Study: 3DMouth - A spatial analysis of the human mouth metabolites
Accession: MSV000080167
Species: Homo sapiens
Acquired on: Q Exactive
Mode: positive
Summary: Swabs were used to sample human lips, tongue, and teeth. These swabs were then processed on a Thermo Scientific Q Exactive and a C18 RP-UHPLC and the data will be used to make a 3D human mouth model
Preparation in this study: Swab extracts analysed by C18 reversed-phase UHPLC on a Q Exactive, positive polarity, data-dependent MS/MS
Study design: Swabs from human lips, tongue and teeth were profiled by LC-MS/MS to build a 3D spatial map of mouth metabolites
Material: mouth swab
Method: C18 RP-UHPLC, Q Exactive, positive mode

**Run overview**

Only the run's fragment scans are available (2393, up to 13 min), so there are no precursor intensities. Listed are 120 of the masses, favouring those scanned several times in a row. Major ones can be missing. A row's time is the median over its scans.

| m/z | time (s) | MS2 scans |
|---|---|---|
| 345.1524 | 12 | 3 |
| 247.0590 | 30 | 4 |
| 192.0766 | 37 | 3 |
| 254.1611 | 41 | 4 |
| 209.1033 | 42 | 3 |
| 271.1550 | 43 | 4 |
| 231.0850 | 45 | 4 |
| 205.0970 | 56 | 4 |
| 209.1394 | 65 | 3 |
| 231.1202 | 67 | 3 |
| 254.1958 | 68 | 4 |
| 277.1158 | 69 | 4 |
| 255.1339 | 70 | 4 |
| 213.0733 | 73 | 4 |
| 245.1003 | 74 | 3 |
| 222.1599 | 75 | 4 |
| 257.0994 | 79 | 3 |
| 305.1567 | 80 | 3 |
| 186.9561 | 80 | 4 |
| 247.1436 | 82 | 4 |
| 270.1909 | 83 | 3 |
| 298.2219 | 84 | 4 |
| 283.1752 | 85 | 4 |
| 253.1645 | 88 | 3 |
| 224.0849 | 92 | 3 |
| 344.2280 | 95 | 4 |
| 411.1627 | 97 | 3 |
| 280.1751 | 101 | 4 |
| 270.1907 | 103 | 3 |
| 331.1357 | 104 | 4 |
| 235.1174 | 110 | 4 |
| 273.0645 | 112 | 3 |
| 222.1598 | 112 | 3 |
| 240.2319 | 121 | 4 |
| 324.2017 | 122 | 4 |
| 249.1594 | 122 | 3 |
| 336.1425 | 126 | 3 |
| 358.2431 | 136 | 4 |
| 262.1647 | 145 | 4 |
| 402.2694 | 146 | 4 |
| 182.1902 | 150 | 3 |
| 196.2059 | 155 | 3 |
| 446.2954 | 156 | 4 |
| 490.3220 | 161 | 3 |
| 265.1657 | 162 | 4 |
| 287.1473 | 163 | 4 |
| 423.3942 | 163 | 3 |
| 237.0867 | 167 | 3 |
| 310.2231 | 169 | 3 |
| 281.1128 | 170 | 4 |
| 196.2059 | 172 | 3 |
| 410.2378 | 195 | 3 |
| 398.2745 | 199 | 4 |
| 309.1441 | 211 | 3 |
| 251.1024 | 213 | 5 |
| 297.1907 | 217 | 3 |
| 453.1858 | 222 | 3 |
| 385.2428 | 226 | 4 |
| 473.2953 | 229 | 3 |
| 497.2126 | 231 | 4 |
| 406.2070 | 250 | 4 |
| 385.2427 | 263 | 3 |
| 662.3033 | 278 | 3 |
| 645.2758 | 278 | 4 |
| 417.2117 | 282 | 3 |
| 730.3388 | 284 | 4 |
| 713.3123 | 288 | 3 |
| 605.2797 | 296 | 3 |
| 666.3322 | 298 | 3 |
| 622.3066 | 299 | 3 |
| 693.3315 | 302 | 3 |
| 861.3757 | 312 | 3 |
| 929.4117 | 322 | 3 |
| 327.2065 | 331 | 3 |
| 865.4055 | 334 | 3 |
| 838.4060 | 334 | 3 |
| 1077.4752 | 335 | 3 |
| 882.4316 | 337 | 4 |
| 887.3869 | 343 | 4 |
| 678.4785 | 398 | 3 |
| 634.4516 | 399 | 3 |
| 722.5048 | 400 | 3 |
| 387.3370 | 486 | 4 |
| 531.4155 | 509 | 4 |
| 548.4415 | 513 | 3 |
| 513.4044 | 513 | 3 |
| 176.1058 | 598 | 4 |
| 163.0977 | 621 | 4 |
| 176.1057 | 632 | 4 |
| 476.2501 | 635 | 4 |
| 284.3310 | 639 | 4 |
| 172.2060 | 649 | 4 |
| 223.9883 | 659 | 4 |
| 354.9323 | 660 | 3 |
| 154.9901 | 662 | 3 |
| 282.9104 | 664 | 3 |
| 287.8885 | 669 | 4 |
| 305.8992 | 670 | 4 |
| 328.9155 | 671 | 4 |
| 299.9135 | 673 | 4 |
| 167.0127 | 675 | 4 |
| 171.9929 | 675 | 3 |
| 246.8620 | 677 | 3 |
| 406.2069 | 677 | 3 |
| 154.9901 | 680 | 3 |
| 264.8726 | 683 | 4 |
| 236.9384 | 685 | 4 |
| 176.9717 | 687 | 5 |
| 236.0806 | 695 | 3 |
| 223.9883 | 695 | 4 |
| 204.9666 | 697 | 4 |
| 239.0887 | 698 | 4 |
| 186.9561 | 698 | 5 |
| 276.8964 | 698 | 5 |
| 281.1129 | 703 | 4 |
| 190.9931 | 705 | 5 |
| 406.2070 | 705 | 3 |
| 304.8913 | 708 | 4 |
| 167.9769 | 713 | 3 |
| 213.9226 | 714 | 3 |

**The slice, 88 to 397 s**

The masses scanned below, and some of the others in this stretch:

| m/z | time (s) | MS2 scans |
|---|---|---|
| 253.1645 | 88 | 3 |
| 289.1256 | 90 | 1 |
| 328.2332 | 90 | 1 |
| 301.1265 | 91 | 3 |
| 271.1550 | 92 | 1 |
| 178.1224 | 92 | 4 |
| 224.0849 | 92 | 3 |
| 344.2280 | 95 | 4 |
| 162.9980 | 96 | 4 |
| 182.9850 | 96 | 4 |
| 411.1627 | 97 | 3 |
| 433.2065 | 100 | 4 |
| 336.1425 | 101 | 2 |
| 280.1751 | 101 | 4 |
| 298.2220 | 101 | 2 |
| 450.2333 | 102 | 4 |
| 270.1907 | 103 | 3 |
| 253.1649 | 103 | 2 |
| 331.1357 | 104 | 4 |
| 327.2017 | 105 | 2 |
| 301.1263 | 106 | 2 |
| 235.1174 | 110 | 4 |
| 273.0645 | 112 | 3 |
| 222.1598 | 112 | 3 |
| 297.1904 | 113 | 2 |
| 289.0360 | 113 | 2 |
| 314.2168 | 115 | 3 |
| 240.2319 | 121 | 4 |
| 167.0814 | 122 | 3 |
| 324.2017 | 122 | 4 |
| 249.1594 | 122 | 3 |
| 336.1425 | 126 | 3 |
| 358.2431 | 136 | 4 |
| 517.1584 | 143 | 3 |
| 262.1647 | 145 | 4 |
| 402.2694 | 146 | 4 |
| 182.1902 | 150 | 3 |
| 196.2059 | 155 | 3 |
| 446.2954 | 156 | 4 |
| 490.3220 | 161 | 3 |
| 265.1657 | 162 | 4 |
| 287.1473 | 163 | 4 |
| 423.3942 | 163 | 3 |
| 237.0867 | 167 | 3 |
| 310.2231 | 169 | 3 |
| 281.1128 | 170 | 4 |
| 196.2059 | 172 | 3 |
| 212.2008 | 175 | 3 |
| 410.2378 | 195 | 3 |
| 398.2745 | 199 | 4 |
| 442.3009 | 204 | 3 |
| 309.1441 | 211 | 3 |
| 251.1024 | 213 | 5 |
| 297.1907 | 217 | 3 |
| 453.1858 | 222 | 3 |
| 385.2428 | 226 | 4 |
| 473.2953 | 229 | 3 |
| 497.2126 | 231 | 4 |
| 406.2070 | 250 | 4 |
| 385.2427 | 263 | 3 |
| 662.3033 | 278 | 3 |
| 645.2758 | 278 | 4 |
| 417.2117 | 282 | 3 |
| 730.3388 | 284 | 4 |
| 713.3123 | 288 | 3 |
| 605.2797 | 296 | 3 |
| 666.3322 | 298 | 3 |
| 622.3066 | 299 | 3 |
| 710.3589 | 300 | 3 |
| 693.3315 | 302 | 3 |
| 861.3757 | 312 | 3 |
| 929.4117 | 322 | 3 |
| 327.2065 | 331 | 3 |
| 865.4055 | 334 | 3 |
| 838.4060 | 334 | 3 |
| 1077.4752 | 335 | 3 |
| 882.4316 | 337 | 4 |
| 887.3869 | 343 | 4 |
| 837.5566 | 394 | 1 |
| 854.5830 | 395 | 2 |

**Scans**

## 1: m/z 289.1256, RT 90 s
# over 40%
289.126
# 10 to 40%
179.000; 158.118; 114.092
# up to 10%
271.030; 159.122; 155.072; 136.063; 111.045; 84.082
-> By mass alone: 111.045 C6H7O2+, 84.082 C5H10N+.

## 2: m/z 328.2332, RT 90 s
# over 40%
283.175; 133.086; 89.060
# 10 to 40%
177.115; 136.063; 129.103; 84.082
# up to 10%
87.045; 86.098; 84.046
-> Best ion formula, uncertain: C14H34NO7+. (p = 0.90).
Assigned peaks:
  m/z 283.175 C12H27O7+
  m/z 89.060 C4H9O2+
  m/z 87.045 C4H7O2+

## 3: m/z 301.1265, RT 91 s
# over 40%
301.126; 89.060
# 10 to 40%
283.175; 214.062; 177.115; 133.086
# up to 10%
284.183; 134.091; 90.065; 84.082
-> Ion C13H18N4NaO3+, likely [M+Na]+ of C13H18N4O3; structure open. Another ion of the same compound would help confirm this. (p = 0.75).
Assigned peaks:
  m/z 301.126 C13H18N4NaO3+ (precursor)
  m/z 214.062 C11H8N3O2+
  m/z 84.082 C5H10N+

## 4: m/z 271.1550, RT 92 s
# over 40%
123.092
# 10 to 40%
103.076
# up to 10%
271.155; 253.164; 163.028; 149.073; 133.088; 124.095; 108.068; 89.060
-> Ion C15H19N4O+, likely [M+H]+ of C15H18N4O; structure open. (p = 0.77).
Assigned peaks:
  m/z 271.155 C15H19N4O+ (precursor)
  m/z 123.092 C7H11N2+
Ranked candidates for C15H18N4O [M+H]+:
  1,3-bis(5-amino-2-methylphenyl)urea, Cc1ccc(N)cc1NC(=O)Nc1cc(N)ccc1C (0.34)
  1,3-bis(3-amino-4-methylphenyl)urea, Cc1ccc(NC(=O)Nc2ccc(C)c(N)c2)cc1N (0.12)
  1,3-bis(3-amino-2-methylphenyl)urea, Cc1c(N)cccc1NC(=O)Nc1cccc(N)c1C (0.05)
  something else (0.49)

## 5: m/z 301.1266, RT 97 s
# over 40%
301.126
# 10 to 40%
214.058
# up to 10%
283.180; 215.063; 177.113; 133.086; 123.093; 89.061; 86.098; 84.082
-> Best ion formula, uncertain: C12H22NaO7+. Another ion of the same compound would help confirm this.

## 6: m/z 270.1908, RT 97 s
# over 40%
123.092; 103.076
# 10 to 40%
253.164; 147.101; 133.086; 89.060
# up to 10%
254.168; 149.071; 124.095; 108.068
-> Ion formula C11H28NO6+; adduct and structure open. (p = 1.00).
Assigned peaks:
  m/z 253.164 C11H25O6+
  m/z 147.101 C7H15O3+
  m/z 103.076 C5H11O2+
  m/z 89.060 C4H9O2+

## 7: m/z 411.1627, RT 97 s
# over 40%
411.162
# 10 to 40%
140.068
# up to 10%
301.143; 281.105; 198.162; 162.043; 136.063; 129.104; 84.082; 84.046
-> Ion formula C18H28NaO9+; adduct and structure open. Another ion of the same compound would help confirm this.

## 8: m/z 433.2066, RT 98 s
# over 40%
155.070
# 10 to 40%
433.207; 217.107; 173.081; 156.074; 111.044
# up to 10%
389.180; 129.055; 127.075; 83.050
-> Tentatively 1,4,7,14,17,20-hexaoxacyclohexacosane-8,13,21,26-tetrone, O=C1CCCCC(=O)OCCOCCOC(=O)CCCCC(=O)OCCOCCO1 (C20H32O10, [M+H]+). (p = 0.67).
Assigned peaks:
  m/z 433.207 C20H33O10+ (precursor)
  m/z 389.180 C18H29O9+
  m/z 217.107 C10H17O5+
  m/z 129.055 C6H9O3+
  m/z 111.044 C6H7O2+
  m/z 83.050 C5H7O+
Ranked candidates for C20H32O10 [M+H]+:
  1,4,7,14,17,20-hexaoxacyclohexacosane-8,13,21,26-tetrone, O=C1CCCCC(=O)OCCOCCOC(=O)CCCCC(=O)OCCOCCO1 (0.67)
  something else (0.33)

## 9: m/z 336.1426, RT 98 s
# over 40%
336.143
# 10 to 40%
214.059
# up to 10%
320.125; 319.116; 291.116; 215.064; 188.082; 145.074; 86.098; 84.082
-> Ion C16H19N5NaO2+, likely [M+Na]+ of C16H19N5O2; structure open. (p = 0.86).
Assigned peaks:
  m/z 336.143 C16H19N5NaO2+ (precursor)
  m/z 319.116 C16H16N4NaO2+
  m/z 214.059 C9H9N3NaO2+
  m/z 188.082 C10H10N3O+
  m/z 145.074 C7H10N2Na+
  m/z 86.098 C5H12N+
  m/z 84.082 C5H10N+

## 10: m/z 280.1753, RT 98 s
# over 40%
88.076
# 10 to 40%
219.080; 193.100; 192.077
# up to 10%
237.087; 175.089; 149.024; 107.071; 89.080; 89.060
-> Best ion formula, uncertain: C12H26NO6+. This scan alone may not settle the call. (p = 0.74).
Assigned peaks:
  m/z 107.071 C4H11O3+
  m/z 89.060 C4H9O2+

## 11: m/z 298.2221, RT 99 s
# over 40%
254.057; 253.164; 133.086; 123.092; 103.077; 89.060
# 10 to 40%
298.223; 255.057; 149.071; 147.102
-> Best ion formula, uncertain: C13H32NO6+. (p = 0.57).
Assigned peaks:
  m/z 298.223 C13H32NO6+ (precursor)
  m/z 253.164 C11H25O6+
  m/z 147.102 C7H15O3+
  m/z 103.077 C5H11O2+
  m/z 89.060 C4H9O2+

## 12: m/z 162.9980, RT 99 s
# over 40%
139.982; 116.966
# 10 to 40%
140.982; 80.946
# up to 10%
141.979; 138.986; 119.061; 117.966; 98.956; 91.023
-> Likely inorganic or metal-containing ion. (p = 0.80)

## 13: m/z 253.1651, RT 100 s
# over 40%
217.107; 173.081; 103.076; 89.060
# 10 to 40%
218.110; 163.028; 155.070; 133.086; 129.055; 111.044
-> [M+H]+ of C11H24O6; a weak lead is 2,5,8,11,14-Pentaoxahexadecan-16-ol, COCCOCCOCCOCCOCCO or something close to it. (p = 0.58). Class: Organooxygen compounds.
Assigned peaks:
  m/z 129.055 C6H9O3+
  m/z 111.044 C6H7O2+
  m/z 103.076 C5H11O2+
  m/z 89.060 C4H9O2+
Ranked candidates for C11H24O6 [M+H]+:
  2,5,8,11,14-Pentaoxahexadecan-16-ol, COCCOCCOCCOCCOCCO (0.27)
  something else (0.73)

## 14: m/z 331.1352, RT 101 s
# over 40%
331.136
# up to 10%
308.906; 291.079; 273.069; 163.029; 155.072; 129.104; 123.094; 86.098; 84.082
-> By mass alone: 129.104 C6H13N2O+, 86.098 C5H12N+, 84.082 C5H10N+. Possible markers: 86.098 (leucine or isoleucine immonium), 84.082 (lysine or pipecolate immonium).

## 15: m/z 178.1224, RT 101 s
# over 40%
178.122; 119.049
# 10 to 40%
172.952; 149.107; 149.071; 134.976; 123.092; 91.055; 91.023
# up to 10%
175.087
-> Ion C11H16NO+, likely [M+H]+ of C11H15NO; structure open.

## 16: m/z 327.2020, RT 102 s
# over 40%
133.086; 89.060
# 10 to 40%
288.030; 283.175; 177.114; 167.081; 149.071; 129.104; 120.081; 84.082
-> By mass alone: 129.104 C6H13N2O+, 120.081 C8H10N+, 89.060 C4H9O2+, 84.082 C5H10N+. Possible markers: 89.060 (polyethylene glycol unit).

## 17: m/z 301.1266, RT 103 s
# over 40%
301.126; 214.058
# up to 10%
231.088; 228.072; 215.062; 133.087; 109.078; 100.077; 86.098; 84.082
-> By mass alone: 100.077 C5H10NO+, 86.098 C5H12N+.

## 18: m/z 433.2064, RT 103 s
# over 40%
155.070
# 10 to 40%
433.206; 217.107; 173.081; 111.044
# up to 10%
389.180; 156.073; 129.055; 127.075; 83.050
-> Tentatively 1,4,7,14,17,20-hexaoxacyclohexacosane-8,13,21,26-tetrone, O=C1CCCCC(=O)OCCOCCOC(=O)CCCCC(=O)OCCOCCO1 (C20H32O10, [M+H]+). (p = 0.67). Class: Carboxylic acids and derivatives.
Assigned peaks:
  m/z 433.206 C20H33O10+ (precursor)
  m/z 389.180 C18H29O9+
  m/z 217.107 C10H17O5+
  m/z 129.055 C6H9O3+
  m/z 127.075 C7H11O2+
  m/z 111.044 C6H7O2+
  m/z 83.050 C5H7O+
Ranked candidates for C20H32O10 [M+H]+:
  1,4,7,14,17,20-hexaoxacyclohexacosane-8,13,21,26-tetrone, O=C1CCCCC(=O)OCCOCCOC(=O)CCCCC(=O)OCCOCCO1 (0.67)
  something else (0.33)

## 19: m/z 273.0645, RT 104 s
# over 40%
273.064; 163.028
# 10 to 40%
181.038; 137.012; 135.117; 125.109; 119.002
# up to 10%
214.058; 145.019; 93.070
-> Ranked ion formulas (unconfirmed): C9H13N4O4S+ 0.17. By mass alone: 125.109 C7H13N2+, 93.070 C7H9+.

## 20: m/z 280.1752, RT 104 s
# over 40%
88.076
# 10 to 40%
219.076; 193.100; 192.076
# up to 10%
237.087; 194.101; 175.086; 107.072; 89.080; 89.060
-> Best ion formula, uncertain: C12H26NO6+. This scan alone may not settle the call. (p = 0.72).
Assigned peaks:
  m/z 107.072 C4H11O3+
  m/z 89.060 C4H9O2+

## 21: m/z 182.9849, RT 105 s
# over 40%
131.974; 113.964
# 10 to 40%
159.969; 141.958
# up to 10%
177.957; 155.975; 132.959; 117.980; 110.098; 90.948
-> Likely inorganic or metal-containing ion. (p = 0.80)

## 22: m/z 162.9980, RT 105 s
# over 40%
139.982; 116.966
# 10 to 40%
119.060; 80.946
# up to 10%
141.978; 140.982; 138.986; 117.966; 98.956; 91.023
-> Likely inorganic or metal-containing ion. (p = 0.80)

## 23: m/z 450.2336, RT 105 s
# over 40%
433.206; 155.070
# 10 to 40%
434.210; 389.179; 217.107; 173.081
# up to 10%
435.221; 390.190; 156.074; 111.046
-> Likely 1,4,7,14,17,20-hexaoxacyclohexacosane-8,13,21,26-tetrone, O=C1CCCCC(=O)OCCOCCOC(=O)CCCCC(=O)OCCOCCO1 (C20H32O10, [M+NH4]+). (p = 0.74). Class: Carboxylic acids and derivatives.
Assigned peaks:
  m/z 433.206 C20H33O10+
  m/z 389.179 C18H29O9+
  m/z 217.107 C10H17O5+
  m/z 111.046 C6H7O2+
Ranked candidates for C20H32O10 [M+NH4]+:
  1,4,7,14,17,20-hexaoxacyclohexacosane-8,13,21,26-tetrone, O=C1CCCCC(=O)OCCOCCOC(=O)CCCCC(=O)OCCOCCO1 (0.74)
  something else (0.26)

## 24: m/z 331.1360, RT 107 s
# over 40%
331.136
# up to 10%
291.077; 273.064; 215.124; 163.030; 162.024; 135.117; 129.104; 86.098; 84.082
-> By mass alone: 129.104 C6H13N2O+, 86.098 C5H12N+, 84.082 C5H10N+. Possible markers: 86.098 (leucine or isoleucine immonium), 84.082 (lysine or pipecolate immonium).

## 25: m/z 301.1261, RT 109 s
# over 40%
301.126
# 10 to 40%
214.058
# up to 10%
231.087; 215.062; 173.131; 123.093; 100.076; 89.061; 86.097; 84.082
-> By mass alone: 86.097 C5H12N+.

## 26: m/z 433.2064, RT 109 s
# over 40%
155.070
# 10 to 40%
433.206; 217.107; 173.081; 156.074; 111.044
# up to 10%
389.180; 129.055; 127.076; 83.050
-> Tentatively 1,4,7,14,17,20-hexaoxacyclohexacosane-8,13,21,26-tetrone, O=C1CCCCC(=O)OCCOCCOC(=O)CCCCC(=O)OCCOCCO1 (C20H32O10, [M+H]+). (p = 0.67).
Assigned peaks:
  m/z 433.206 C20H33O10+ (precursor)
  m/z 389.180 C18H29O9+
  m/z 217.107 C10H17O5+
  m/z 129.055 C6H9O3+
  m/z 127.076 C7H11O2+
  m/z 111.044 C6H7O2+
  m/z 83.050 C5H7O+
Ranked candidates for C20H32O10 [M+H]+:
  1,4,7,14,17,20-hexaoxacyclohexacosane-8,13,21,26-tetrone, O=C1CCCCC(=O)OCCOCCOC(=O)CCCCC(=O)OCCOCCO1 (0.67)
  something else (0.33)

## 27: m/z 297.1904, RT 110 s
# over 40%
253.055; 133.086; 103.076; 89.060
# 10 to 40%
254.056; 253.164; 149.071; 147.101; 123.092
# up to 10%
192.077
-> [M+H]+ of C13H28O7; a weak lead is hexaethylene glycol monomethyl ether, COCCOCCOCCOCCOCCOCCO or something close to it. (p = 0.51).
Assigned peaks:
  m/z 253.164 C11H25O6+
  m/z 147.101 C7H15O3+
  m/z 103.076 C5H11O2+
  m/z 89.060 C4H9O2+
Ranked candidates for C13H28O7 [M+H]+:
  hexaethylene glycol monomethyl ether, COCCOCCOCCOCCOCCOCCO (0.33)
  something else (0.67)

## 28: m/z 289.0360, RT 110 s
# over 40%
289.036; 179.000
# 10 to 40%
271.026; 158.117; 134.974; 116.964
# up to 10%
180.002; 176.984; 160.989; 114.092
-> Likely metal adduct ion. (p = 0.61)

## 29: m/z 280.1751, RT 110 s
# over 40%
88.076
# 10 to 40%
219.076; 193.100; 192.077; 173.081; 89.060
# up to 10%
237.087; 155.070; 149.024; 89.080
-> Best ion formula, uncertain: C12H26NO6+. This scan alone may not settle the call. (p = 0.74).
Assigned peaks:
  m/z 89.060 C4H9O2+

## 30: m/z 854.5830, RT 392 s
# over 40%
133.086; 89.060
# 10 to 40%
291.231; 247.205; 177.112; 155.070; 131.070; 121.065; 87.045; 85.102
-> [M+NH4]+ of C43H80O15; a weak lead is CCCCCCCCCc1ccc(OCCOCCOCCOCCOCCOCCOCCOCCOCCOCCOCCOCCOCCOCCO)cc1 or something close to it. (p = 0.52).
Assigned peaks:
  m/z 291.231 C19H31O2+
  m/z 247.205 C17H27O+
  m/z 177.112 C8H17O4+
  m/z 131.070 C6H11O3+
  m/z 121.065 C8H9O+
  m/z 89.060 C4H9O2+
  m/z 87.045 C4H7O2+
  m/z 85.102 C6H13+
Ranked candidates for C43H80O15 [M+NH4]+:
  CCCCCCCCCc1ccc(OCCOCCOCCOCCOCCOCCOCCOCCOCCOCCOCCOCCOCCOCCO)cc1 (0.33)
  CCC(C)CCC(CC)c1ccc(OCCOCCOCCOCCOCCOCCOCCOCCOCCOCCOCCOCCOCCOCCO)cc1 (0.06)
  CCCCCCC(C)(C)c1ccc(OCCOCCOCCOCCOCCOCCOCCOCCOCCOCCOCCOCCOCCOCCO)cc1 (0.04)
  something else (0.57)

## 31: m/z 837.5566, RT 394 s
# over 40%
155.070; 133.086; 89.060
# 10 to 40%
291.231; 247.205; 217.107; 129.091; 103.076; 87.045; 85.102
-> Comes out with scan 30, and the two masses fit one molecule, C43H80O15, as [M+NH4]+ there and [M+H]+ here. That would make the ion C43H81O15+.
Assigned peaks:
  m/z 291.231 C19H31O2+
  m/z 247.205 C17H27O+
  m/z 217.107 C10H17O5+
  m/z 129.091 C7H13O2+
  m/z 103.076 C5H11O2+
  m/z 89.060 C4H9O2+
  m/z 87.045 C4H7O2+
  m/z 85.102 C6H13+
Ranked candidates for C43H80O15 [M+H]+:
  CCCCCCCCCc1ccc(OCCOCCOCCOCCOCCOCCOCCOCCOCCOCCOCCOCCOCCOCCO)cc1 (0.46)
  something else (0.54)

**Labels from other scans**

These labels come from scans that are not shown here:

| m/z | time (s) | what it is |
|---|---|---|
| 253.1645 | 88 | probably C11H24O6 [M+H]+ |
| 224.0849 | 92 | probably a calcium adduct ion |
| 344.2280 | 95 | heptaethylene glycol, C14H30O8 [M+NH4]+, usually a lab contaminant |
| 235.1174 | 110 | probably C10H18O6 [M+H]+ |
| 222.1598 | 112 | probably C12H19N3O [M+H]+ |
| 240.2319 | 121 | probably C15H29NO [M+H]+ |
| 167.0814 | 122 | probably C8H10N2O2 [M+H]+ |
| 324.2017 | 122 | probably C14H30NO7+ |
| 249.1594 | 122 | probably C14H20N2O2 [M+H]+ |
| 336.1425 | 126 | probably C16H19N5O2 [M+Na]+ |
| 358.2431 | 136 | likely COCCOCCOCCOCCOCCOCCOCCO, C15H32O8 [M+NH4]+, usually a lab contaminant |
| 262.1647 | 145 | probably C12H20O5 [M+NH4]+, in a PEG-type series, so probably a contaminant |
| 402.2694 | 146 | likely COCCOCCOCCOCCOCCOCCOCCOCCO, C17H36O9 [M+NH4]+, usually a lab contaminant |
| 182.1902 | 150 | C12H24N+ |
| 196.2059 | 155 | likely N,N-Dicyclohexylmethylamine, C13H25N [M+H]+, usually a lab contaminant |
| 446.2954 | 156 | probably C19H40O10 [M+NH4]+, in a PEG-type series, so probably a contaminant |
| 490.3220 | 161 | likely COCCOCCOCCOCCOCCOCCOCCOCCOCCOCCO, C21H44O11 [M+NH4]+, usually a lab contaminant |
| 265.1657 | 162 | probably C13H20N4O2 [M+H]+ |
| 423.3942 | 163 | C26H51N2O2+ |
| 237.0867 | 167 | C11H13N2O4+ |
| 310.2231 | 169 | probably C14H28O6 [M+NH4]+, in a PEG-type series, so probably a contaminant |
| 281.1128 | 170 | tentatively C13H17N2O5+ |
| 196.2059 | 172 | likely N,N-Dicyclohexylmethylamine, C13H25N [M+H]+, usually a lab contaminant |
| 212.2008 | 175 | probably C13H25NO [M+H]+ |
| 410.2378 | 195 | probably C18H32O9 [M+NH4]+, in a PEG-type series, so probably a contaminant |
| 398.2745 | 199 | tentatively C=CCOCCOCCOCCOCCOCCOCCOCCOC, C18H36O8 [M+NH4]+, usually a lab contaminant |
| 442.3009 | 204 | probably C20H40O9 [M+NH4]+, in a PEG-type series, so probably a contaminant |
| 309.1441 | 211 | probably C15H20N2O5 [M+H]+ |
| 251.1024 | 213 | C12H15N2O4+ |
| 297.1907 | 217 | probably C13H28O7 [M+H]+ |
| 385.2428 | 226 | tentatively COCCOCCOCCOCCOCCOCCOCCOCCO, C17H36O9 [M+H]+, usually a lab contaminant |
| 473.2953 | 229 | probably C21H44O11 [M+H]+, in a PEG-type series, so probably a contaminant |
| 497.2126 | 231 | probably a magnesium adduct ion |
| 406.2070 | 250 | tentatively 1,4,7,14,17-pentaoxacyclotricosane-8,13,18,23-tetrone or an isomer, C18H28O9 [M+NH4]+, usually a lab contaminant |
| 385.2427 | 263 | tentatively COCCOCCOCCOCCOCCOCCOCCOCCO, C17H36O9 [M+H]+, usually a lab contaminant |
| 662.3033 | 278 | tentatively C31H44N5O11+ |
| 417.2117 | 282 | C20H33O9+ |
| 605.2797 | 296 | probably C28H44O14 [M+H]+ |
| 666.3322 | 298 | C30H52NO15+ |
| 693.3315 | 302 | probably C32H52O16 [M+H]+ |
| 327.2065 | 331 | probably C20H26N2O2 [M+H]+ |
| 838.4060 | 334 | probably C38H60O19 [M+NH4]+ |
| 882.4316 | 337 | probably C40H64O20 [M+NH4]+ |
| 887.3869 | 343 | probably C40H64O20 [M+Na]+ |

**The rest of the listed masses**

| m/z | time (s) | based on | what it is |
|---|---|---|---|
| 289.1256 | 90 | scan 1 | no label |
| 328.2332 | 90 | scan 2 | tentatively C14H34NO7+ |
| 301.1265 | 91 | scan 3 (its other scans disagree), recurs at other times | probably C13H18N4O3 [M+Na]+ (perhaps background, or a peak's tail) |
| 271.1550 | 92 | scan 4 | probably C15H18N4O [M+H]+ |
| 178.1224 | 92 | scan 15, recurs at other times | probably C11H15NO [M+H]+ (perhaps background, or a peak's tail) |
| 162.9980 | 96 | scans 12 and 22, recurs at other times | probably an inorganic or metal-containing ion (perhaps background, or a peak's tail) |
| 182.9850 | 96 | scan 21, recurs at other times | probably an inorganic or metal-containing ion (perhaps background, or a peak's tail) |
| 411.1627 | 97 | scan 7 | probably C18H28NaO9+ |
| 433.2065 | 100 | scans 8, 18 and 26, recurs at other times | tentatively 1,4,7,14,17,20-hexaoxacyclohexacosane-8,13,21,26-tetrone, C20H32O10 [M+H]+, usually a lab contaminant (perhaps background, or a peak's tail) |
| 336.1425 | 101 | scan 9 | probably C16H19N5O2 [M+Na]+ |
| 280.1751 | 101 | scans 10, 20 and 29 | tentatively C12H26NO6+ |
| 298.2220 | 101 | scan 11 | tentatively C13H32NO6+, in a PEG-type series, so probably a contaminant |
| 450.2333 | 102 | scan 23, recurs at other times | likely 1,4,7,14,17,20-hexaoxacyclohexacosane-8,13,21,26-tetrone, C20H32O10 [M+NH4]+, usually a lab contaminant (perhaps background, or a peak's tail) |
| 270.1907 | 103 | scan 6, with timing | probably [M+NH4]+ of the molecule that gives 253.1649 (tentatively 2,5,8,11,14-Pentaoxahexadecan-16-ol or an isomer), usually a lab contaminant |
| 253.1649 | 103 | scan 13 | tentatively 2,5,8,11,14-Pentaoxahexadecan-16-ol or an isomer, C11H24O6 [M+H]+, usually a lab contaminant |
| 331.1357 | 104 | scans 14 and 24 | no label |
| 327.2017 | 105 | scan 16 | no label |
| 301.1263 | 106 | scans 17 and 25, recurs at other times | no label (perhaps background, or a peak's tail) |
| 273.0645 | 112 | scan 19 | no label |
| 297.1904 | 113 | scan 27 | tentatively hexaethylene glycol monomethyl ether or an isomer, C13H28O7 [M+H]+, usually a lab contaminant |
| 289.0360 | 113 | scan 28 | probably a metal adduct ion |
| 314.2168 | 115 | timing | probably [M+NH4]+ of the molecule that gives 297.1904 (tentatively hexaethylene glycol monomethyl ether or an isomer), usually a lab contaminant |
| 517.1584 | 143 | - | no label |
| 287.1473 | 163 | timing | probably [M+Na]+ of the molecule that gives 265.1657 (C13H20N4O2) |
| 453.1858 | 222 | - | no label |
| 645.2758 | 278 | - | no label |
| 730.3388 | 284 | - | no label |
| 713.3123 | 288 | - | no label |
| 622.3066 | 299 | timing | probably [M+NH4]+ of the molecule that gives 605.2797 (C28H44O14) |
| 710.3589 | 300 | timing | probably [M+NH4]+ of the molecule that gives 693.3315 (C32H52O16) |
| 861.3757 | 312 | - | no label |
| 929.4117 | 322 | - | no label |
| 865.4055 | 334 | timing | probably [M+H]+ of the molecule that gives 882.4316 (C40H64O20) |
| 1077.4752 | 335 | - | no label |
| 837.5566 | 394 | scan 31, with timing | probably [M+H]+ of the molecule that gives 854.5830 (C43H80O15), usually a lab contaminant |
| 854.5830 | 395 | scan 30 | tentatively CCCCCCCCCc1ccc(OCCOCCOCCOCCOCCOCCOCCOCCOCCOCCOCCOCCOCCOCCO)cc1 or an isomer, C43H80O15 [M+NH4]+, usually a lab contaminant |

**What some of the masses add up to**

- At 103 s, 2 masses probably come from one molecule, tentatively 2,5,8,11,14-Pentaoxahexadecan-16-ol or an isomer (C11H24O6), usually a lab contaminant: 253.1649 [M+H]+ and 270.1907 [M+NH4]+.
- At 113 s, 2 masses probably come from one molecule, tentatively hexaethylene glycol monomethyl ether or an isomer (C13H28O7), usually a lab contaminant: 297.1904 [M+H]+ and 314.2168 [M+NH4]+.
- At 162 s, 2 masses probably come from one molecule, C13H20N4O2: 265.1657 [M+H]+ and 287.1473 [M+Na]+.
- At 296 s, 2 masses probably come from one molecule, C28H44O14: 605.2797 [M+H]+ and 622.3066 [M+NH4]+.
- At 302 s, 2 masses probably come from one molecule, C32H52O16: 693.3315 [M+H]+ and 710.3589 [M+NH4]+.
- At 337 s, 2 masses probably come from one molecule, C40H64O20: 882.4316 [M+NH4]+ and 865.4055 [M+H]+.
- At 395 s, 2 masses probably come from one molecule, tentatively CCCCCCCCCc1ccc(OCCOCCOCCOCCOCCOCCOCCOCCOCCOCCOCCOCCOCCOCCO)cc1 or an isomer (C43H80O15), usually a lab contaminant: 854.5830 [M+NH4]+ and 837.5566 [M+H]+.